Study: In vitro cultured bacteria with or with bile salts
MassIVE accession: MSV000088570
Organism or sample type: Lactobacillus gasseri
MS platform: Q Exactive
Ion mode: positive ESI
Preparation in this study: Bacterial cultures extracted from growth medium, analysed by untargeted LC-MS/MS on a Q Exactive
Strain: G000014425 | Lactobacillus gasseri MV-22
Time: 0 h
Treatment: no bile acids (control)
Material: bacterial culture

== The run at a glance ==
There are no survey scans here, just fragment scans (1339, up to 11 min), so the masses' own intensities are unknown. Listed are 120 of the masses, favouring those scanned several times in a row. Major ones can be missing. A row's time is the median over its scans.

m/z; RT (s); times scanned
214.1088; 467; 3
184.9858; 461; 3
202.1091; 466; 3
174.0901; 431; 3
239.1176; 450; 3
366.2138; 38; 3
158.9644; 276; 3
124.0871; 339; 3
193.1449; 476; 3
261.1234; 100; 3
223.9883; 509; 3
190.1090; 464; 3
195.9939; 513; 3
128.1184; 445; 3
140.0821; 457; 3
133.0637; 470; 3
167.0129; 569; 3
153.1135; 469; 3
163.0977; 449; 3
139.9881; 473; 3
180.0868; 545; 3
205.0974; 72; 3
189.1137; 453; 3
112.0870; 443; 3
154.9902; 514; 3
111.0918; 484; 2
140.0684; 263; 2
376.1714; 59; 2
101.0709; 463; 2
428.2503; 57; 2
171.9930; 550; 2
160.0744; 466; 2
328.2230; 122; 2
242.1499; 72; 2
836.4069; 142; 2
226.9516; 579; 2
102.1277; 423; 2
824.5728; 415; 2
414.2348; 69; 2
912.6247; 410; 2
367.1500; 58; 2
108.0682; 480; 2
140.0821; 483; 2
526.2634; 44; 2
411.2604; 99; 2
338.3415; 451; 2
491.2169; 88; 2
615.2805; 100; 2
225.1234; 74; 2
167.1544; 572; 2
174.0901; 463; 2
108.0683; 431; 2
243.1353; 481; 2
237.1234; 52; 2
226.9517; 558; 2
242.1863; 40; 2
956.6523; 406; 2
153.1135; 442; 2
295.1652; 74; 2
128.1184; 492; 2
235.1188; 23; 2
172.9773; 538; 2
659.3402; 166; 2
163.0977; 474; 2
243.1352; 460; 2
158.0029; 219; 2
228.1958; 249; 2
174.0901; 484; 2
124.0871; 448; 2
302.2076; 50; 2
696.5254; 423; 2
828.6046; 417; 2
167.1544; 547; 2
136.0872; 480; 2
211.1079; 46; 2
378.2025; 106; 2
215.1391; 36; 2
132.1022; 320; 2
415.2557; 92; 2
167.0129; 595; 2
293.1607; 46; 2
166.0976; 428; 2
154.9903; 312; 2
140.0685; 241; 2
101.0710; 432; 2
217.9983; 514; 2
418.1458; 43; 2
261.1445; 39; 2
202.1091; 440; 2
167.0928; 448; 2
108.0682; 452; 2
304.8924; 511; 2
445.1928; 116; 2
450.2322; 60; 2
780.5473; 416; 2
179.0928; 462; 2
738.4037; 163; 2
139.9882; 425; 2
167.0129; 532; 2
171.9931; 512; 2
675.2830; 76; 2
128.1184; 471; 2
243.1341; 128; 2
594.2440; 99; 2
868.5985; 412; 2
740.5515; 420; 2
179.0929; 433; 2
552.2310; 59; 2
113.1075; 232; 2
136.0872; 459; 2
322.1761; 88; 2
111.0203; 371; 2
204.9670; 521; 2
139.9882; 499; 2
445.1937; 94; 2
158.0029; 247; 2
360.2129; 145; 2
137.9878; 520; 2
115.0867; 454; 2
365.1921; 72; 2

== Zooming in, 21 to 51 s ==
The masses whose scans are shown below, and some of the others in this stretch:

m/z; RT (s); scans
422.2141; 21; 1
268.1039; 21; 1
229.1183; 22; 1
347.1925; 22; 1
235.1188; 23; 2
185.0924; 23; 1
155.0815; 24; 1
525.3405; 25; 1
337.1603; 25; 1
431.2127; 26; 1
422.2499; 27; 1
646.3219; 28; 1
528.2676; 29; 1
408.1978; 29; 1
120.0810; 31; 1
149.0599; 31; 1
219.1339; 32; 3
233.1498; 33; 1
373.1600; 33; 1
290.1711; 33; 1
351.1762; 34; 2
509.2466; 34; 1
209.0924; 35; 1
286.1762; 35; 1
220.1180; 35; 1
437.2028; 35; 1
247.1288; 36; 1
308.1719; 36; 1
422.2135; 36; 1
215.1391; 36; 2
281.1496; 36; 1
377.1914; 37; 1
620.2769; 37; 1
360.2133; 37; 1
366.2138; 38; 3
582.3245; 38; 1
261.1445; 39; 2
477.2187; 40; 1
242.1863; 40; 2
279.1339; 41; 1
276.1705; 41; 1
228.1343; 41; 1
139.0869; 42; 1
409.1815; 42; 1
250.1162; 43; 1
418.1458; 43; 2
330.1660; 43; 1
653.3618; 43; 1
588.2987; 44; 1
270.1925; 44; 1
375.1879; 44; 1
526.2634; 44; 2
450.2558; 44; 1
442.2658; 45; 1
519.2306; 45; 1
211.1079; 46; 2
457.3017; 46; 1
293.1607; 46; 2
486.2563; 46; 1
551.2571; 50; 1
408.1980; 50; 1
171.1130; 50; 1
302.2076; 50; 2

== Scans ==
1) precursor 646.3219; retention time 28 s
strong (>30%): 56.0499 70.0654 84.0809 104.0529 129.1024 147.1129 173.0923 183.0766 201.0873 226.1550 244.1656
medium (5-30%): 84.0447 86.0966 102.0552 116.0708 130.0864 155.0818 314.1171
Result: Tentatively CSCCC(NC(=O)C(C)NC(=O)C(N)CCC(=O)O)C(=O)NC(C)C(=O)N1CCCC1C(=O)NC(CCCCN)C(=O)O or a related isomer (C27H47N7O9S, [M+H]+).
Peak assignments: 56.0499 = C3H6N+; 70.0654 = C4H8N+; 84.0447 = C4H6NO+; 84.0809 = C5H10N+; 86.0966 = C5H12N+; 102.0552 = C4H8NO2+; 104.0529 = C4H10NS+; 116.0708 = C5H10NO2+; 129.1024 = C6H13N2O+; 130.0864 = C6H12NO2+; 147.1129 = C6H15N2O2+; 155.0818 = C7H11N2O2+; 173.0923 = C7H13N2O3+; 183.0766 = C8H11N2O3+; 201.0873 = C8H13N2O4+; 226.1550 = C11H20N3O2+; 244.1656 = C11H22N3O3+

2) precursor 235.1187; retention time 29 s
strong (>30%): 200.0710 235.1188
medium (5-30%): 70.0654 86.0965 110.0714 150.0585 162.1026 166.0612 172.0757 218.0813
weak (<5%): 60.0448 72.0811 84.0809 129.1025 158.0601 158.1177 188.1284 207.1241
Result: Best ion formula, uncertain: C11H15N4O2+.

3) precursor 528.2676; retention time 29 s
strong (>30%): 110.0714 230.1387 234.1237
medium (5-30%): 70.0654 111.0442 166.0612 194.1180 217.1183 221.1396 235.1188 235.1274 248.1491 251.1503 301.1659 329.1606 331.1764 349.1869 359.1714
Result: C23H38N5O9+; most likely C23H37N5O9 as [M+H]+. No structure assigned.
Chance of each structure for C23H37N5O9 [M+H]+: CC(C)CC(NCC(=O)C(O)C(O)C(O)CO)C(=O)NC(Cc1cnc[nH]1)C(=O)N1CCCC1C(=O)O (in silico) 17%; CCC(C)C(NCC(=O)C(O)C(O)C(O)CO)C(=O)NC(Cc1cnc[nH]1)C(=O)N1CCCC1C(=O)O (in silico) 3%; something else 80%
Peak assignments: 70.0654 = C4H8N+; 110.0714 = C5H8N3+; 111.0442 = C6H7O2+; 166.0612 = C7H8N3O2+; 194.1180 = C11H16NO2+; 217.1183 = C9H17N2O4+; 230.1387 = C11H20NO4+; 234.1237 = C12H16N3O2+; 248.1491 = C11H22NO5+; 251.1503 = C12H19N4O2+; 329.1606 = C16H25O7+; 359.1714 = C17H27O8+

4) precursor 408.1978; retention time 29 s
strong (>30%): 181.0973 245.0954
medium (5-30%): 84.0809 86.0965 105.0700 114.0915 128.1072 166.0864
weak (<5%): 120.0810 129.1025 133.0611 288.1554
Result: Best ion formula, uncertain: C16H30N3O9+. This scan alone may not settle the call.
Peak assignments: 84.0809 = C5H10N+; 86.0965 = C5H12N+; 105.0700 = C8H9+; 114.0915 = C6H12NO+; 120.0810 = C8H10N+; 128.1072 = C7H14NO+; 166.0864 = C9H12NO2+; 181.0973 = C9H13N2O2+

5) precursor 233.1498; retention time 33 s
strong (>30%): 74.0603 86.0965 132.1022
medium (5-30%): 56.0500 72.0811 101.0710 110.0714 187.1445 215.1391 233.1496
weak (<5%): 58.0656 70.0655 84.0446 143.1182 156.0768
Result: C10H21N2O4+; most likely C10H20N2O4 as [M+H]+. No structure assigned. Class: Carboxylic acids and derivatives.
Peak assignments: 56.0500 = C3H6N+; 58.0656 = C3H8N+; 70.0655 = C4H8N+; 72.0811 = C4H10N+; 74.0603 = C3H8NO+; 86.0965 = C5H12N+; 101.0710 = C4H9N2O+; 132.1022 = C6H14NO2+; 187.1445 = C9H19N2O2+ (loss of CH2O2); 215.1391 = C10H19N2O3+ (loss of H2O); 233.1496 = precursor

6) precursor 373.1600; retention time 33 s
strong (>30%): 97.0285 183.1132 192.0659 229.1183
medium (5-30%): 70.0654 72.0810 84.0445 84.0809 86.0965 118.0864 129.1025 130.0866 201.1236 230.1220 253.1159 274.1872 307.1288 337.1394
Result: Best ion formula, uncertain: C16H25N2O8+.
Peak assignments: 70.0654 = C4H8N+; 72.0810 = C4H10N+; 84.0445 = C4H6NO+; 84.0809 = C5H10N+; 86.0965 = C5H12N+; 97.0285 = C5H5O2+; 118.0864 = C5H12NO2+; 129.1025 = C6H13N2O+; 130.0866 = C6H12NO2+; 183.1132 = C9H15N2O2+; 192.0659 = C10H10NO3+; 201.1236 = C9H17N2O3+; 229.1183 = C10H17N2O4+; 307.1288 = C15H19N2O5+; 337.1394 = C16H21N2O6+ (loss of 2 H2O)

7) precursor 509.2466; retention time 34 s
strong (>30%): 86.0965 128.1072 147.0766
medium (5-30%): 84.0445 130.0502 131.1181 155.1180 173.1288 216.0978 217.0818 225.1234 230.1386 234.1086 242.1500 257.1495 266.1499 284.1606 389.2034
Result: C20H37N4O11+; most likely C20H36N4O11 as [M+H]+. No structure assigned.
Peak assignments: 84.0445 = C4H6NO+; 86.0965 = C5H12N+; 128.1072 = C7H14NO+; 130.0502 = C5H8NO3+; 131.1181 = C6H15N2O+; 147.0766 = C5H11N2O3+; 155.1180 = C8H15N2O+; 173.1288 = C8H17N2O2+; 216.0978 = C8H14N3O4+; 217.0818 = C8H13N2O5+; 225.1234 = C11H17N2O3+; 230.1386 = C11H20NO4+; 234.1086 = C8H16N3O5+; 242.1500 = C11H20N3O3+; 257.1495 = C12H21N2O4+; 266.1499 = C13H20N3O3+; 284.1606 = C13H22N3O4+

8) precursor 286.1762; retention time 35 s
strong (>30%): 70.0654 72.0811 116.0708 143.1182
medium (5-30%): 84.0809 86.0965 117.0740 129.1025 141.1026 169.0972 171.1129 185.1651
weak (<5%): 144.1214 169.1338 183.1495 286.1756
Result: Tentatively Ala-Val-Pro, CC(N)C(=O)NC(C(=O)N1CCCC1C(=O)O)C(C)C or a related isomer (C13H23N3O4, [M+H]+). Class: Carboxylic acids and derivatives.
Chance of each structure for C13H23N3O4 [M+H]+: Ala-Val-Pro, CC(N)C(=O)NC(C(=O)N1CCCC1C(=O)O)C(C)C 31%; Val-Ala-Pro, CC(NC(=O)C(N)C(C)C)C(=O)N1CCCC1C(=O)O 4%; CC(C)CC(N)C(=O)NCC(=O)N1CCCC1C(=O)O 4%; something else 61%
Peak assignments: 70.0654 = C4H8N+; 72.0811 = C4H10N+; 84.0809 = C5H10N+; 86.0965 = C5H12N+; 116.0708 = C5H10NO2+; 129.1025 = C6H13N2O+; 141.1026 = C7H13N2O+; 143.1182 = C7H15N2O+; 169.0972 = C8H13N2O2+; 171.1129 = C8H15N2O2+; 185.1651 = C10H21N2O+; 286.1756 = precursor

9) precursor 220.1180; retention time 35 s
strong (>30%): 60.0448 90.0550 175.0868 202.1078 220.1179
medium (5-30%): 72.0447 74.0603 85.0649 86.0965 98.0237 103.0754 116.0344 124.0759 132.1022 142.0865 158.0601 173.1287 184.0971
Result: [M+H]+ of C9H17NO5, probably pantothenic acid, CC(C)(CO)C(O)C(=O)NCCC(=O)O.
Chance of each structure for C9H17NO5 [M+H]+: pantothenic acid, CC(C)(CO)C(O)C(=O)NCCC(=O)O 82%; something else 18%
Peak assignments: 60.0448 = C2H6NO+; 72.0447 = C3H6NO+; 74.0603 = C3H8NO+; 85.0649 = C5H9O+; 86.0965 = C5H12N+; 90.0550 = C3H8NO2+; 98.0237 = C4H4NO2+; 103.0754 = C5H11O2+ from *C(O)C(C)(C)CO; 116.0344 = C4H6NO3+ from *C(=O)NCCC(=O)O; 124.0759 = C7H10NO+; 132.1022 = C6H14NO2+ (loss of C3H4O3); 142.0865 = C7H12NO2+ (loss of C2H6O3); 184.0971 = C9H14NO3+ (loss of 2 H2O); 202.1078 = C9H16NO4+ (loss of H2O); 220.1179 = precursor

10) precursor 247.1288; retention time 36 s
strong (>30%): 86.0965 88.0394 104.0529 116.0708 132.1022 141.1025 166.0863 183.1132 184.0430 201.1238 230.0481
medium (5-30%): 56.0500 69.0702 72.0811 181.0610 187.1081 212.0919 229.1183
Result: Tentatively Asp-Ile, CCC(C)C(NC(=O)C(N)CC(=O)O)C(=O)O or a related isomer (C10H18N2O5, [M+H]+).
Peak assignments: 56.0500 = C3H6N+; 69.0702 = C5H9+; 72.0811 = C4H10N+; 86.0965 = C5H12N+; 88.0394 = C3H6NO2+; 116.0708 = C5H10NO2+; 132.1022 = C6H14NO2+; 141.1025 = C7H13N2O+; 166.0863 = C9H12NO2+; 181.0610 = C8H9N2O3+; 183.1132 = C9H15N2O2+ (loss of CH2O2 + H2O); 187.1081 = C8H15N2O3+ (loss of C2H4O2); 201.1238 = C9H17N2O3+ (loss of CH2O2); 212.0919 = C10H14NO4+ (loss of H2O + NH3); 229.1183 = C10H17N2O4+ (loss of H2O)

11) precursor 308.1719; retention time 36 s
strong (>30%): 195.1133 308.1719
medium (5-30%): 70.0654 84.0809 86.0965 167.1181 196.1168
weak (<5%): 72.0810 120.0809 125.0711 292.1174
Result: Formula candidates: C14H22N5O3+ 0.55. If right, neutral C14H21N5O3, [M+H]+. Assuming C14H22N5O3+: fragments: 195.1133 C10H15N2O2+, 167.1181 C9H15N2O+, 86.0965 C5H12N+, 84.0809 C5H10N+, 70.0654 C4H8N+.

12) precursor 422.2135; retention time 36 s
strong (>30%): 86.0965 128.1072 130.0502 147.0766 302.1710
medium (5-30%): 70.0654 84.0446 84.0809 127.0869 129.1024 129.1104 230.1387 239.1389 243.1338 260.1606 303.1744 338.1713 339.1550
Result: C17H32N3O9+; most likely C17H31N3O9 as [M+H]+. No structure assigned.
Peak assignments: 70.0654 = C4H8N+; 84.0446 = C4H6NO+; 84.0809 = C5H10N+; 86.0965 = C5H12N+; 127.0869 = C6H11N2O+; 128.1072 = C7H14NO+; 129.1024 = C6H13N2O+; 130.0502 = C5H8NO3+; 147.0766 = C5H11N2O3+; 230.1387 = C11H20NO4+; 239.1389 = C12H19N2O3+; 243.1338 = C11H19N2O4+; 260.1606 = C11H22N3O4+; 302.1710 = C13H24N3O5+; 338.1713 = C16H24N3O5+; 339.1550 = C16H23N2O6+

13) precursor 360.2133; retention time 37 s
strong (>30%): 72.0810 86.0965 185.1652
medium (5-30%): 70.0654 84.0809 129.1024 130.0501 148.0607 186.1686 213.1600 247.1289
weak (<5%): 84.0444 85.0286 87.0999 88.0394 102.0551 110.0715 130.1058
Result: C16H30N3O6+; most likely C16H29N3O6 as [M+H]+. No structure assigned. Class: Polypeptides.
Chance of each structure for C16H29N3O6 [M+H]+: Val-Ile-Glu, CCC(C)C(NC(=O)C(N)C(C)C)C(=O)NC(CCC(=O)O)C(=O)O 6%; Leu-Val-Glu, CC(C)CC(N)C(=O)NC(C(=O)NC(CCC(=O)O)C(=O)O)C(C)C 4%; Ile-Val-Glu, CCC(C)C(N)C(=O)NC(C(=O)NC(CCC(=O)O)C(=O)O)C(C)C 4%; something else 86%
Peak assignments: 70.0654 = C4H8N+; 72.0810 = C4H10N+; 84.0444 = C4H6NO+; 84.0809 = C5H10N+; 85.0286 = C4H5O2+; 86.0965 = C5H12N+; 110.0715 = C5H8N3+; 129.1024 = C6H13N2O+; 130.0501 = C5H8NO3+; 148.0607 = C5H10NO4+; 185.1652 = C10H21N2O+; 213.1600 = C11H21N2O2+; 247.1289 = C10H19N2O5+

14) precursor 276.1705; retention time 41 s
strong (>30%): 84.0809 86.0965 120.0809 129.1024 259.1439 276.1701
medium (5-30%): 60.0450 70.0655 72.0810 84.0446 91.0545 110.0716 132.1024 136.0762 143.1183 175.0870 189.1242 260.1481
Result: Best ion formula, uncertain: C15H22N3O2+.
Peak assignments: 60.0450 = C2H6NO+; 70.0655 = C4H8N+; 72.0810 = C4H10N+; 84.0446 = C4H6NO+; 84.0809 = C5H10N+; 86.0965 = C5H12N+; 91.0545 = C7H7+; 110.0716 = C5H8N3+; 120.0809 = C8H10N+; 129.1024 = C6H13N2O+; 132.1024 = C6H14NO2+; 136.0762 = C8H10NO+; 143.1183 = C7H15N2O+; 175.0870 = C10H11N2O+; 259.1439 = C15H19N2O2+ (loss of NH3); 276.1701 = precursor

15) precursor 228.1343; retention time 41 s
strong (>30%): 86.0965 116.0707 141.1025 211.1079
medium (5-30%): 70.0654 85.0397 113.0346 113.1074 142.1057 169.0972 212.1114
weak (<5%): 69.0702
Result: C10H18N3O3+; most likely C10H17N3O3 as [M+H]+. No structure assigned. Class: Carboxylic acids and derivatives.
Chance of each structure for C10H17N3O3 [M+H]+: Cordycedipeptide A, CCC(C)C1NC(=O)C(CC(N)=O)NC1=O 39%; CC(C)CC1NC(=O)C(CC(N)=O)NC1=O 20%; something else 41%
Peak assignments: 69.0702 = C5H9+; 70.0654 = C4H8N+; 85.0397 = C3H5N2O+; 86.0965 = C5H12N+; 113.0346 = C4H5N2O2+; 113.1074 = C6H13N2+; 116.0707 = C5H10NO2+; 141.1025 = C7H13N2O+ (loss of C3H5NO2); 169.0972 = C8H13N2O2+ (loss of C2H5NO); 211.1079 = C10H15N2O3+ (loss of NH3)

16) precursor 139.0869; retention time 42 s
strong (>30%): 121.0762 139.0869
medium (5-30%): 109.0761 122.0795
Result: C7H11N2O+; most likely C7H10N2O as [M+H]+. No structure assigned.
Chance of each structure for C7H10N2O [M+H]+: 2-(3-methylpyrazin-2-yl)ethanol, Cc1nccnc1CCO 30%; 2-(6-methylpyrazin-2-yl)ethanol, Cc1cncc(CCO)n1 21%; 2-(5-methylpyrazin-2-yl)ethanol, Cc1cnc(CCO)cn1 5%; 3-(2-methyl-1H-imidazol-5-yl)prop-2-en-1-ol, Cc1ncc(C=CCO)[nH]1 3%; something else 41%
Peak assignments: 109.0761 = C6H9N2+ (loss of CH2O); 121.0762 = C7H9N2+ (loss of H2O); 139.0869 = precursor

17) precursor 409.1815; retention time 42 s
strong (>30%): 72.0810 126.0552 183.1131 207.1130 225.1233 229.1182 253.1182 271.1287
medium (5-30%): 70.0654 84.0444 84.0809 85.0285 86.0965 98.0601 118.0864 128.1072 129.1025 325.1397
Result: C16H29N2O10+; most likely C16H28N2O10 as [M+H]+. No structure assigned.
Peak assignments: 70.0654 = C4H8N+; 72.0810 = C4H10N+; 84.0444 = C4H6NO+; 84.0809 = C5H10N+; 85.0285 = C4H5O2+; 86.0965 = C5H12N+; 98.0601 = C5H8NO+; 118.0864 = C5H12NO2+; 126.0552 = C6H8NO2+; 128.1072 = C7H14NO+; 129.1025 = C6H13N2O+; 183.1131 = C9H15N2O2+; 207.1130 = C11H15N2O2+; 225.1233 = C11H17N2O3+; 229.1182 = C10H17N2O4+; 271.1287 = C12H19N2O5+; 325.1397 = C15H21N2O6+

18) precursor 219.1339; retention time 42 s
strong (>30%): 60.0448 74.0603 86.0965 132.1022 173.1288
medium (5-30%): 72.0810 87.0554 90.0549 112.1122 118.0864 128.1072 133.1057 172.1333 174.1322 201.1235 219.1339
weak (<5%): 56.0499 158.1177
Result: [M+H]+, C9H18N2O4, CC(C)CC(NC(=O)C(N)CO)C(=O)O, Serylleucine [level 2] The spectrum does not separate it from Ser-Ile (CCC(C)C(NC(=O)C(N)CO)C(=O)O).
Peak assignments: 60.0448 = C2H6NO+; 72.0810 = C4H10N+; 74.0603 = C3H8NO+; 86.0965 = C5H12N+; 87.0554 = C3H7N2O+; 128.1072 = C7H14NO+ (loss of C2H5NO3); 132.1022 = C6H14NO2+ (loss of C3H5NO2); 173.1288 = C8H17N2O2+ (loss of CH2O2); 201.1235 = C9H17N2O3+ (loss of H2O); 219.1339 = precursor

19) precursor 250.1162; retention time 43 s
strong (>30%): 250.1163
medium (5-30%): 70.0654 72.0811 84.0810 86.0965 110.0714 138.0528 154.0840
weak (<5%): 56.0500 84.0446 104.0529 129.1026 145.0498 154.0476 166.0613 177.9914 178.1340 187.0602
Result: Appears at about the same time as scan 15, and the two masses fit one molecule, C10H17N3O3, as [M+H]+ there and [M+Na]+ here. The ion is then C10H17N3NaO3+.
Peak assignments: 56.0500 = C3H6N+; 70.0654 = C4H8N+; 72.0811 = C4H10N+; 84.0446 = C4H6NO+; 84.0810 = C5H10N+; 86.0965 = C5H12N+; 110.0714 = C5H8N3+; 129.1026 = C6H13N2O+; 138.0528 = C5H9NNaO2+; 145.0498 = C7H8NNaO+•; 154.0476 = C5H9NNaO3+ (loss of C5H8N2); 154.0840 = C6H13NNaO2+ (loss of C4H4N2O); 166.0613 = C7H8N3O2+; 250.1163 = precursor

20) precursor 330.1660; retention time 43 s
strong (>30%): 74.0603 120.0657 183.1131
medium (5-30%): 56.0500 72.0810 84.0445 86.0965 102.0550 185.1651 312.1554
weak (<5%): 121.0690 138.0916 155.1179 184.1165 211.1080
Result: The ion is C14H24N3O6+.
Peak assignments: 56.0500 = C3H6N+; 72.0810 = C4H10N+; 74.0603 = C3H8NO+; 84.0445 = C4H6NO+; 86.0965 = C5H12N+; 102.0550 = C4H8NO2+; 120.0657 = C4H10NO3+; 183.1131 = C9H15N2O2+; 185.1651 = C10H21N2O+; 211.1080 = C10H15N2O3+; 312.1554 = C14H22N3O5+ (loss of H2O)

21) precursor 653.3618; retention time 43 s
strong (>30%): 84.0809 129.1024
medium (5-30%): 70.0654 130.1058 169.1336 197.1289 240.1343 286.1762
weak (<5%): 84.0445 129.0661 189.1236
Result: The ion is C29H49N8O9+. Class: Polypeptides.
Peak assignments: 70.0654 = C4H8N+; 84.0445 = C4H6NO+; 84.0809 = C5H10N+; 129.0661 = C5H9N2O2+; 129.1024 = C6H13N2O+; 169.1336 = C9H17N2O+; 197.1289 = C10H17N2O2+; 240.1343 = C11H18N3O3+; 286.1762 = C13H24N3O4+

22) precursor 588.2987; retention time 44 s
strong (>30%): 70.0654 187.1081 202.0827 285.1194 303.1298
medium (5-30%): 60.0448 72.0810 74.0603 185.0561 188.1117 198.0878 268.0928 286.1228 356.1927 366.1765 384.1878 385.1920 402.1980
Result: C24H42N7O10+; most likely C24H41N7O10 as [M+H]+. No structure assigned.
Peak assignments: 60.0448 = C2H6NO+; 70.0654 = C4H8N+; 72.0810 = C4H10N+; 74.0603 = C3H8NO+; 185.0561 = C7H9N2O4+; 187.1081 = C8H15N2O3+; 198.0878 = C8H12N3O3+; 202.0827 = C7H12N3O4+; 268.0928 = C11H14N3O5+; 285.1194 = C11H17N4O5+; 402.1980 = C16H28N5O7+

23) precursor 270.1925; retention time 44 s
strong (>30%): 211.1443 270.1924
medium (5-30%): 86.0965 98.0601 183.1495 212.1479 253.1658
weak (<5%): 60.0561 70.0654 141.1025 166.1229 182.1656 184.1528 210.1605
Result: Tentatively cyclo(L-Leu-Arg), CC(C)CC1NC(=O)C(CCCNC(=N)N)NC1=O or a related isomer (C12H23N5O2, [M+H]+).
Chance of each structure for C12H23N5O2 [M+H]+: cyclo(L-Leu-Arg), CC(C)CC1NC(=O)C(CCCNC(=N)N)NC1=O 36%; CCC(C)C1NC(=O)C(CCCNC(=N)N)NC1=O (in silico) 8%; something else 56%
Peak assignments: 70.0654 = C4H8N+; 86.0965 = C5H12N+; 98.0601 = C5H8NO+; 183.1495 = C10H19N2O+ (loss of C2H5N3O); 210.1605 = C11H20N3O+ (loss of CH4N2O); 211.1443 = C11H19N2O2+ (loss of CH5N3); 253.1658 = C12H21N4O2+ (loss of NH3); 270.1924 = precursor

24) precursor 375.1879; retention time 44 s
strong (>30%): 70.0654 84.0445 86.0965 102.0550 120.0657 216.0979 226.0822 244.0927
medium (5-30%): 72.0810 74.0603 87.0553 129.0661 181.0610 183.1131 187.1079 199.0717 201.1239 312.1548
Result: C15H27N4O7+; most likely C15H26N4O7 as [M+H]+. No structure assigned.
Chance of each structure for C15H26N4O7 [M+H]+: Asn-Glu-Ile, CCC(C)C(NC(=O)C(CCC(=O)O)NC(=O)C(N)CC(N)=O)C(=O)O 7%; Asn-Glu-Leu, CC(C)CC(NC(=O)C(CCC(=O)O)NC(=O)C(N)CC(N)=O)C(=O)O 6%; something else 87%
Peak assignments: 70.0654 = C4H8N+; 72.0810 = C4H10N+; 74.0603 = C3H8NO+; 84.0445 = C4H6NO+; 86.0965 = C5H12N+; 87.0553 = C3H7N2O+; 102.0550 = C4H8NO2+; 120.0657 = C4H10NO3+; 129.0661 = C5H9N2O2+; 181.0610 = C8H9N2O3+; 183.1131 = C9H15N2O2+; 187.1079 = C8H15N2O3+; 199.0717 = C8H11N2O4+; 201.1239 = C9H17N2O3+; 216.0979 = C8H14N3O4+; 226.0822 = C9H12N3O4+; 244.0927 = C9H14N3O5+; 312.1548 = C14H22N3O5+ (loss of CH5NO2)

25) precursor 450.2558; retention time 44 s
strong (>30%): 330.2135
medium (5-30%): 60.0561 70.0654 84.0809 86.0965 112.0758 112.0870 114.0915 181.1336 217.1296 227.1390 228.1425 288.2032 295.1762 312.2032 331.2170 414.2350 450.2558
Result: Best ion formula, uncertain: C18H36N5O8+.
Peak assignments: 70.0654 = C4H8N+; 84.0809 = C5H10N+; 86.0965 = C5H12N+; 112.0758 = C6H10NO+; 112.0870 = C5H10N3+; 114.0915 = C6H12NO+; 181.1336 = C10H17N2O+; 217.1296 = C8H17N4O3+; 227.1390 = C11H19N2O3+; 288.2032 = C12H26N5O3+; 295.1762 = C13H27O7+; 312.2032 = C14H26N5O3+; 330.2135 = C14H28N5O4+; 414.2350 = C18H32N5O6+ (loss of 2 H2O); 450.2558 = precursor

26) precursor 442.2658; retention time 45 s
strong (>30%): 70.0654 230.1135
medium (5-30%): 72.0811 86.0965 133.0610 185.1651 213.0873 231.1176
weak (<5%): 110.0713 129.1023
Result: C20H36N5O6+; most likely C20H35N5O6 as [M+H]+. No structure assigned.
Chance of each structure for C20H35N5O6 [M+H]+: CC(C)CC(N)C(=O)NC(C(=O)N1CCCC1C(=O)NC(CC(N)=O)C(=O)O)C(C)C (in silico) 7%; CCC(C)C(N)C(=O)NC(C(=O)N1CCCC1C(=O)NC(CC(N)=O)C(=O)O)C(C)C (in silico) 4%; something else 89%
Peak assignments: 70.0654 = C4H8N+; 72.0811 = C4H10N+; 86.0965 = C5H12N+; 133.0610 = C4H9N2O3+; 185.1651 = C10H21N2O+; 213.0873 = C9H13N2O4+; 230.1135 = C9H16N3O4+

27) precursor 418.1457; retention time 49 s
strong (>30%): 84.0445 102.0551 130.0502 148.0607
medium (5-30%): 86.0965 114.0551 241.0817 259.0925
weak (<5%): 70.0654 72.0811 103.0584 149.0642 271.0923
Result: C16H24N3O10+; most likely C16H23N3O10 as [M+H]+. No structure assigned.
Peak assignments: 70.0654 = C4H8N+; 72.0811 = C4H10N+; 84.0445 = C4H6NO+; 86.0965 = C5H12N+; 102.0551 = C4H8NO2+; 114.0551 = C5H8NO2+; 130.0502 = C5H8NO3+; 148.0607 = C5H10NO4+; 241.0817 = C10H13N2O5+; 259.0925 = C10H15N2O6+

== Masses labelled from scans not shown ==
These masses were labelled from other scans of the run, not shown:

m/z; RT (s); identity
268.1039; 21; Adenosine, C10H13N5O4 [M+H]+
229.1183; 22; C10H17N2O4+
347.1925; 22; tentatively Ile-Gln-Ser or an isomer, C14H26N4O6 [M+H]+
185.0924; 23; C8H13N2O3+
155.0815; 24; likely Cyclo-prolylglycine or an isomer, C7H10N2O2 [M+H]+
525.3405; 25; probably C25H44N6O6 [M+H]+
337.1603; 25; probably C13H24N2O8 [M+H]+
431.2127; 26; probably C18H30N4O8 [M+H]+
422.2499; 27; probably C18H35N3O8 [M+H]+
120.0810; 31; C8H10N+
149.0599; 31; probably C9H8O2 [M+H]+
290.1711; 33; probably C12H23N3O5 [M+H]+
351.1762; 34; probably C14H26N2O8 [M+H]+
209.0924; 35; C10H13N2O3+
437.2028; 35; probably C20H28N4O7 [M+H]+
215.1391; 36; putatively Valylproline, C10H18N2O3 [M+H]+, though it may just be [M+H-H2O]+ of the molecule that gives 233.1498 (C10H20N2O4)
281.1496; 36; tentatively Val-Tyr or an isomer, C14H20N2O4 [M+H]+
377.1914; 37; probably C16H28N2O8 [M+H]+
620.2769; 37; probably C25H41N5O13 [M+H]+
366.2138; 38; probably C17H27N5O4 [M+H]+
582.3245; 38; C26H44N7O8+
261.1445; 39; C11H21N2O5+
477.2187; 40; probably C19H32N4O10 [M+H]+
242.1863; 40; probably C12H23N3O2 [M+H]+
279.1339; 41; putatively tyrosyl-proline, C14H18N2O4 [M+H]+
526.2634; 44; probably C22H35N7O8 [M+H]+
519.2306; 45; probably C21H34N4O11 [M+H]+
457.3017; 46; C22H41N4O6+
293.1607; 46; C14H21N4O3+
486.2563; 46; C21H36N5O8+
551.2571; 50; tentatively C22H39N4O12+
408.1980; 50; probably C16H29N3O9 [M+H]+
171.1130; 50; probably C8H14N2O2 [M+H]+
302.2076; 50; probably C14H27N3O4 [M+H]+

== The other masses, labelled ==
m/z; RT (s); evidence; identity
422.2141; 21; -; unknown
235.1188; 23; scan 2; tentatively C11H15N4O2+
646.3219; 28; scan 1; tentatively CSCCC(NC(=O)C(C)NC(=O)C(N)CCC(=O)O)C(=O)NC(C)C(=O)N1CCCC1C(=O)NC(CCCCN)C(=O)O or an isomer, C27H47N7O9S [M+H]+
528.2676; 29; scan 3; probably C23H37N5O9 [M+H]+
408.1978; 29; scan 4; tentatively C16H30N3O9+
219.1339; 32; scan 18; putatively Serylleucine or an isomer, C9H18N2O4 [M+H]+
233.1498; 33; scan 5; probably C10H20N2O4 [M+H]+
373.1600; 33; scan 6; tentatively C16H25N2O8+
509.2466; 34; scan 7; probably C20H36N4O11 [M+H]+
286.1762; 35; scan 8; tentatively Ala-Val-Pro or an isomer, C13H23N3O4 [M+H]+
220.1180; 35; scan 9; likely pantothenic acid, C9H17NO5 [M+H]+
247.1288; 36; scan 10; tentatively Asp-Ile or an isomer, C10H18N2O5 [M+H]+
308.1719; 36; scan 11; unknown
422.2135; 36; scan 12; probably C17H31N3O9 [M+H]+
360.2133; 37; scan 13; probably C16H29N3O6 [M+H]+
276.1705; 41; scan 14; tentatively C15H22N3O2+
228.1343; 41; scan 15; probably C10H17N3O3 [M+H]+
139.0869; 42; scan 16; probably C7H10N2O [M+H]+
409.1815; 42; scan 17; probably C16H28N2O10 [M+H]+
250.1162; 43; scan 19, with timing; probably [M+Na]+ of the molecule that gives 228.1343 (C10H17N3O3)
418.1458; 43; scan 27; probably C16H23N3O10 [M+H]+
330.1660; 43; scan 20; C14H24N3O6+
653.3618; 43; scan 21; C29H49N8O9+
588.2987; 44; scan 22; probably C24H41N7O10 [M+H]+
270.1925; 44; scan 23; tentatively cyclo(L-Leu-Arg) or an isomer, C12H23N5O2 [M+H]+
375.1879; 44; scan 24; probably C15H26N4O7 [M+H]+
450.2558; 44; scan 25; tentatively C18H36N5O8+
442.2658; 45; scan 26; probably C20H35N5O6 [M+H]+
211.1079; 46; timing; probably [M+H-NH3]+ of the molecule that gives 228.1343 (C10H17N3O3)

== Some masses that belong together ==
- At 41 s, 3 masses probably come from one molecule, C10H17N3O3: 228.1343 [M+H]+, 250.1162 [M+Na]+ and 211.1079 [M+H-NH3]+.